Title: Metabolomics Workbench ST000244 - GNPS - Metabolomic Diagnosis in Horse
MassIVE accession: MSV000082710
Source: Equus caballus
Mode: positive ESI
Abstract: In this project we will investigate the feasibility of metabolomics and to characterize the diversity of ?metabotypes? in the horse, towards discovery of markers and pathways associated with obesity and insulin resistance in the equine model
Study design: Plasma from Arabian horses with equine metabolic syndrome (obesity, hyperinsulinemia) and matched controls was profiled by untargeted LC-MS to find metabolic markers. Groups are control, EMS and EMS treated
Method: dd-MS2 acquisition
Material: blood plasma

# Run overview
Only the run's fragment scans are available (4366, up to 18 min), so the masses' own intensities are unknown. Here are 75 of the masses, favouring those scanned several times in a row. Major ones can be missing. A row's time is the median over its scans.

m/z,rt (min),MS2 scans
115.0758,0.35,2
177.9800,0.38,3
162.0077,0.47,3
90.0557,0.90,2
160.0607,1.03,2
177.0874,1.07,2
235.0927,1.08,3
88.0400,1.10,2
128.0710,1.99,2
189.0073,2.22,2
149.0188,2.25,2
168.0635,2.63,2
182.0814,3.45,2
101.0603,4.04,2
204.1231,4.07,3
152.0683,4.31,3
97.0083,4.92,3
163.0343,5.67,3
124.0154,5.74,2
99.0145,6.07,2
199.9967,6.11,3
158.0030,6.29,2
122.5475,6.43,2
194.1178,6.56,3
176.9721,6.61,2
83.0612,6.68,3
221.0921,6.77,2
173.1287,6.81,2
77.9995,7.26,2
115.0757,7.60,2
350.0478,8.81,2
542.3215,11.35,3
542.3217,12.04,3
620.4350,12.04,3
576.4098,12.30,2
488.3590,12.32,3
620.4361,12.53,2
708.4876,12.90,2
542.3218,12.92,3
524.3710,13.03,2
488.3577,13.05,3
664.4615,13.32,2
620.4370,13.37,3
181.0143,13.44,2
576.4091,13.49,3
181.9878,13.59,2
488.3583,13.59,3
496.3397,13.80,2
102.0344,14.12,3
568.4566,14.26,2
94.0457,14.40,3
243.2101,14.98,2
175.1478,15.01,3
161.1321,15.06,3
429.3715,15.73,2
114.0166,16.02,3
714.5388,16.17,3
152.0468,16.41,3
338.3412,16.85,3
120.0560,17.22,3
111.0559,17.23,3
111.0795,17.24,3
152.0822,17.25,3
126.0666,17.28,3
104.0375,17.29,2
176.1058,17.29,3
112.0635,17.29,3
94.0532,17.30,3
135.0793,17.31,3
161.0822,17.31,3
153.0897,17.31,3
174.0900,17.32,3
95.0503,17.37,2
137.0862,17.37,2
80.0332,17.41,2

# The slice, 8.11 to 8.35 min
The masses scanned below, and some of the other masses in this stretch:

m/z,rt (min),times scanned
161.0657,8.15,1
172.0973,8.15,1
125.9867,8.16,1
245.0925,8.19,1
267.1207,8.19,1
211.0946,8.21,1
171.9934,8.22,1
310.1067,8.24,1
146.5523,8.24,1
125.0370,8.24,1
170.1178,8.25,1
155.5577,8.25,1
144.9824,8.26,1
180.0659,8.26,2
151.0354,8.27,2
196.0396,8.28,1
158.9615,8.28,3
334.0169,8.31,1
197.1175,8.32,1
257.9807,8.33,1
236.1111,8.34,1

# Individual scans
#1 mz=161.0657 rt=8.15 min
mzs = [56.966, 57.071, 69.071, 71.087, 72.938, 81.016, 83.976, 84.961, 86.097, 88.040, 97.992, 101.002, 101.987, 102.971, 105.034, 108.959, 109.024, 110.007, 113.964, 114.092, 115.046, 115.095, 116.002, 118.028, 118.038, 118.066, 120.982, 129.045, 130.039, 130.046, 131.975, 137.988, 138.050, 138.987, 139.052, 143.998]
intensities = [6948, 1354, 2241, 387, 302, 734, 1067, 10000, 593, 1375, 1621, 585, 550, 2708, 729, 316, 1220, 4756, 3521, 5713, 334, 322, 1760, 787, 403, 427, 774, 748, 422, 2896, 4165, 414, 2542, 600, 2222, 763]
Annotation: Low-mass fragments fit 88.040 C3H6NO2+, 69.071 C5H9+, 57.071 C4H9+.

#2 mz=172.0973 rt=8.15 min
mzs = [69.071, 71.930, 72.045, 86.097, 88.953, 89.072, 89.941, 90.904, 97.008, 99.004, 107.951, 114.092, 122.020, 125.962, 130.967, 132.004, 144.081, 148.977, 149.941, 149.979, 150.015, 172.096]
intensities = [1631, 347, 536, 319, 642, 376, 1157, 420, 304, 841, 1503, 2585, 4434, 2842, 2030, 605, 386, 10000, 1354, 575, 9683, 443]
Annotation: Ion formula probably C8H14NO3+. Some main peaks are unassigned, so the spectrum may be mixed.

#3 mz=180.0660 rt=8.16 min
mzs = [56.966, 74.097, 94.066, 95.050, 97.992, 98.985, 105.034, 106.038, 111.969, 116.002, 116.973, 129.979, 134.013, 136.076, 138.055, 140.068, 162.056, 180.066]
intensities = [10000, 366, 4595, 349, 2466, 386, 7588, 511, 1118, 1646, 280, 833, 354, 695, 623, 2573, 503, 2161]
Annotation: Ion formula probably C9H10NO3+. Some main peaks are unassigned, so the spectrum may be mixed.

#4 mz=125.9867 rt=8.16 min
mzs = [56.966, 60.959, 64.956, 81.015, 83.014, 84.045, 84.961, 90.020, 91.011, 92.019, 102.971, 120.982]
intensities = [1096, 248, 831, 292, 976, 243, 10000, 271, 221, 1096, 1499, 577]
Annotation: Reads as inorganic or metal-containing ion. (p = 0.80)

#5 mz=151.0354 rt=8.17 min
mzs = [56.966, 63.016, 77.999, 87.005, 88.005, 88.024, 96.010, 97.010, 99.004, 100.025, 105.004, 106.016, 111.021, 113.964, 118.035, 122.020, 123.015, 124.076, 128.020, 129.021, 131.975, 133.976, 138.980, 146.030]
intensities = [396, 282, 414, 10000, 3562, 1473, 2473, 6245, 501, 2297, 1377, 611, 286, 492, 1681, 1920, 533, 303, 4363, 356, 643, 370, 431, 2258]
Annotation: Likely magnesium adduct ion: MgC5H7N2O2+. (p = 0.64)

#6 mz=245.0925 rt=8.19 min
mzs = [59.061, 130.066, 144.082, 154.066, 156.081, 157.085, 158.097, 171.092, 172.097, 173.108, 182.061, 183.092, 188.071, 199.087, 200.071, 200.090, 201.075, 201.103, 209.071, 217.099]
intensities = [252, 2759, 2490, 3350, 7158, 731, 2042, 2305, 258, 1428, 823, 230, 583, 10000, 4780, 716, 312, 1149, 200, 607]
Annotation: C13H13N2O3+; most likely C13H12N2O3 as [M+H]+. No structure assigned. (p = 0.91).
Ranked candidates for C13H12N2O3 [M+H]+:
- O=Cn1c2c(c3ccccc31)CC(C(=O)O)NC2 (0.28)
- 4-(1H-indol-3-yl)-5-oxopyrrolidine-2-carboxylic acid, O=C(O)C1CC(c2c[nH]c3ccccc23)C(=O)N1 (0.09)
- O=C1Cc2[nH]c3ccccc3c2CC(C(=O)O)N1 (0.05)
- other (0.58)
Annotated peaks:
- 130.066 C9H8N+
- 144.082 C10H10N+
- 154.066 C11H8N+ (C2H5NO3 lost)
- 156.081 C11H10N+ (C2H3NO3 lost)
- 158.097 C11H12N+ (C2HNO3 lost)
- 171.092 C11H11N2+ (C2H2O3 lost)
- 173.108 C11H13N2+ (C2O3 lost)
- 182.061 C12H8NO+ (CH5NO2 lost)
- 188.071 C11H10NO2+ (C2H3NO lost)
- 199.087 C12H11N2O+ (CH2O2 lost)
- 200.071 C12H10NO2+ (CH3NO lost)
- 201.103 C12H13N2O+ (CO2 lost)
- 217.099 C12H13N2O2+ (CO lost)

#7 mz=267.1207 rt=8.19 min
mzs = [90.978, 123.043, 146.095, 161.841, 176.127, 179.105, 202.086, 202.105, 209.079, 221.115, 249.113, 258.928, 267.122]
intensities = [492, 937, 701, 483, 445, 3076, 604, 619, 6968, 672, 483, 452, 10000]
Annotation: C12H20NaO5+; most likely C12H20O5 as [M+Na]+. No structure assigned. (p = 0.87).
Annotated peaks:
- 123.043 C5H8NaO2+
- 179.105 C9H16NaO2+ (C3H4O3 lost)
- 209.079 C9H14NaO4+ (C3H6O lost)
- 221.115 C11H18NaO3+ (CH2O2 lost)
- 267.122 C12H20NaO5+ (precursor)

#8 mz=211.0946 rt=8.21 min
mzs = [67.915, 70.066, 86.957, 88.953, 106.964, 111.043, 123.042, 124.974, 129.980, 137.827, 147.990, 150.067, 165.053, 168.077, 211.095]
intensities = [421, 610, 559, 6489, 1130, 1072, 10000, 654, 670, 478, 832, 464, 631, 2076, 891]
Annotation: C9H16NaO4+; most likely C9H16O4 as [M+Na]+. No structure assigned. (p = 0.79).
Annotated peaks:
- 111.043 C4H8NaO2+
- 123.042 C5H8NaO2+ (C4H8O2 lost)
- 165.053 C7H10NaO3+ (C2H6O lost)
- 211.095 C9H16NaO4+ (precursor)

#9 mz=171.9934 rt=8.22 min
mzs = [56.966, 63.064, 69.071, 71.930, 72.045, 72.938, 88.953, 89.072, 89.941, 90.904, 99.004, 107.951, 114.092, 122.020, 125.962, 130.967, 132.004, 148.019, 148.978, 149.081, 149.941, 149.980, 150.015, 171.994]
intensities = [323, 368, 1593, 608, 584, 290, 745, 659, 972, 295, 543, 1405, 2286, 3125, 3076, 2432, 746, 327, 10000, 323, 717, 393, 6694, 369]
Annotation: Reads as inorganic or metal-containing ion. A better scan would help confirm this. (p = 0.78)

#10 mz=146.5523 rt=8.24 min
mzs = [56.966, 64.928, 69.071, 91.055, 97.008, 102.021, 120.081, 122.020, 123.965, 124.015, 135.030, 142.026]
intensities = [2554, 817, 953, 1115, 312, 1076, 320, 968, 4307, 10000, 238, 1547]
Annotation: Unknown.

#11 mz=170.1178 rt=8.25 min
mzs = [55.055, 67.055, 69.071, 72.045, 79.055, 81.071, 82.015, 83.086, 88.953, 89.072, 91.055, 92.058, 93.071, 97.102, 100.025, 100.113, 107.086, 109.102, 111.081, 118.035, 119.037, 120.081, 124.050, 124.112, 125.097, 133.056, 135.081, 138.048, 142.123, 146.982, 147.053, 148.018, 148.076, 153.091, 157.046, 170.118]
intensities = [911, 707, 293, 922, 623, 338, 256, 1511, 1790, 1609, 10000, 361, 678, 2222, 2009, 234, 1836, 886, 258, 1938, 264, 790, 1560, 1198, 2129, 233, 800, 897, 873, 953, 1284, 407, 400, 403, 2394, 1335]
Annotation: C9H16NO2+; most likely C9H15NO2 as [M+H]+. No structure assigned. (p = 0.76).
Annotated peaks:
- 55.055 C4H7+
- 67.055 C5H7+
- 72.045 C3H6NO+ (C6H10O lost)
- 79.055 C6H7+ (C3H9NO2 lost)
- 83.086 C6H11+ (C3H5NO2 lost)
- 91.055 C7H7+
- 93.071 C7H9+ (C2H7NO2 lost)
- 97.102 C7H13+ (C2H3NO2 lost)
- 107.086 C8H11+ (CH5NO2 lost)
- 109.102 C8H13+ (CH3NO2 lost)
- 120.081 C8H10N+
- 124.112 C8H14N+ (CH2O2 lost)
- 125.097 C8H13O+ (CH3NO lost)
- 135.081 C9H11O+ (H2O + NH3 lost)
- 142.123 C8H16NO+ (CO lost)
- 153.091 C9H13O2+ (NH3 lost)
- 170.118 C9H16NO2+ (precursor)

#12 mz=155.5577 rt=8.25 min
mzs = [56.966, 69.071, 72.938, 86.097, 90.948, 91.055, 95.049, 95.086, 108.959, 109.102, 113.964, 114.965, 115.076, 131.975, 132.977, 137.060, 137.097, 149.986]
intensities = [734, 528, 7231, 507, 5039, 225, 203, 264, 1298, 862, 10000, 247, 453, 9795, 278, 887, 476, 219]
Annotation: No annotation.

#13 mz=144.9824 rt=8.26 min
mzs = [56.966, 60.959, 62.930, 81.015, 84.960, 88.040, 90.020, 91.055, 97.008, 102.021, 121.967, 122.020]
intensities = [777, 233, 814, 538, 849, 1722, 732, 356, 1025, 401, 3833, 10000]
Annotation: Reads as inorganic or metal-containing ion. (p = 0.80)

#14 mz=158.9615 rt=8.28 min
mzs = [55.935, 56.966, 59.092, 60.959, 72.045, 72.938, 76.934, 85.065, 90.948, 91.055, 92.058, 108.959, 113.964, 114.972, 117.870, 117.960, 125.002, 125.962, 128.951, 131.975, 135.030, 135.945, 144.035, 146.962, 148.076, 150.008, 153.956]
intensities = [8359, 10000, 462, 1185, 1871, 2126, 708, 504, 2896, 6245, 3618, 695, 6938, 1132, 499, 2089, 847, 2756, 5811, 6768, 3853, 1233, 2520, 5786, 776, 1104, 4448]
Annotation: Reads as salt cluster ion. A better scan would help confirm this. (p = 0.77)

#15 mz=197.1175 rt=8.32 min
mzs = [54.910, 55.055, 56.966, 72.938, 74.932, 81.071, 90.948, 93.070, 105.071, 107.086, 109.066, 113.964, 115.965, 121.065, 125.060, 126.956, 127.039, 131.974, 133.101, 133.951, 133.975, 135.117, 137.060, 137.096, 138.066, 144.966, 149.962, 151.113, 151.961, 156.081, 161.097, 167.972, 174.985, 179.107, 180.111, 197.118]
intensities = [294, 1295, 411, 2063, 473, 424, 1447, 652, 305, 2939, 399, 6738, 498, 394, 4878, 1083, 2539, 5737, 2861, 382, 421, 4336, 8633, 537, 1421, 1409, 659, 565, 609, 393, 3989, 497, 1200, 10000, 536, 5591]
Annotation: Tentatively Loliolide, CC1(C)CC(O)CC2(C)OC(=O)C=C12 (C11H16O3, [M+H]+). (p = 0.58).
Ranked candidates for C11H16O3 [M+H]+:
- Loliolide, CC1(C)CC(O)CC2(C)OC(=O)C=C12 (0.58)
- 9-ethyl-9-hydroxy-4-oxatricyclo[5.2.1.02,6]decan-3-one, CCC1(O)CC2CC1C1C(=O)OCC21 (0.06)
- 9-ethyl-8-hydroxy-4-oxatricyclo[5.2.1.02,6]decan-3-one, CCC1C(O)C2CC1C1C(=O)OCC21 (0.05)
- 8-ethyl-9-hydroxy-4-oxatricyclo[5.2.1.02,6]decan-3-one, CCC1C(O)C2CC1C1COC(=O)C21 (0.05)
- 8-hydroxy-5,5-dimethyl-4-oxatricyclo[5.2.1.02,6]decan-3-one, CC1(C)OC(=O)C2C3CC(O)C(C3)C21 (0.05)
- other (0.21)
Annotated peaks:
- 55.055 C4H7+
- 81.071 C6H9+
- 93.070 C7H9+
- 107.086 C8H11+ (C3H6O3 lost)
- 125.060 C7H9O2+ (C4H8O lost)
- 127.039 C6H7O3+ (C5H10 lost)
- 133.101 C10H13+ (CH2O2 + H2O lost)
- 135.117 C10H15+ (CH2O3 lost)
- 137.060 C8H9O2+ (C3H8O lost)
- 137.096 C9H13O+ (C2H4O2 lost)
- 151.113 C10H15O+ (CH2O2 lost)
- 161.097 C11H13O+ (2 H2O lost)
- 179.107 C11H15O2+ (H2O lost)
- 197.118 C11H17O3+ (precursor)

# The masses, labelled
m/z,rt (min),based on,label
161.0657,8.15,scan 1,unknown
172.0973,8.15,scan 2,tentatively C8H14NO3+ (the spectrum may be mixed)
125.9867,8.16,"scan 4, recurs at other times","probably an inorganic or metal-containing ion (perhaps background, or a peak's tail)"
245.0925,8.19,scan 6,probably C13H12N2O3 [M+H]+
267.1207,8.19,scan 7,probably C12H20O5 [M+Na]+
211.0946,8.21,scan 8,probably C9H16O4 [M+Na]+
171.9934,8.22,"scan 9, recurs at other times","probably an inorganic or metal-containing ion (perhaps background, or a peak's tail)"
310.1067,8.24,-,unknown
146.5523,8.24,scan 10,unknown
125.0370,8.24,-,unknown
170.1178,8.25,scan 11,probably C9H15NO2 [M+H]+
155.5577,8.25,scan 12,unknown
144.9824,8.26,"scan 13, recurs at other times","probably an inorganic or metal-containing ion (perhaps background, or a peak's tail)"
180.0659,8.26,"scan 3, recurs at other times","tentatively C9H10NO3+ (the spectrum may be mixed) (perhaps background, or a peak's tail)"
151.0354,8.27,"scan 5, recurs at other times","probably a magnesium adduct ion (perhaps background, or a peak's tail)"
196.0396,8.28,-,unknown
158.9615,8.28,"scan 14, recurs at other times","probably a salt cluster ion (perhaps background, or a peak's tail)"
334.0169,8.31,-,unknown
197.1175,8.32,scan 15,"tentatively Loliolide, C11H16O3 [M+H]+"
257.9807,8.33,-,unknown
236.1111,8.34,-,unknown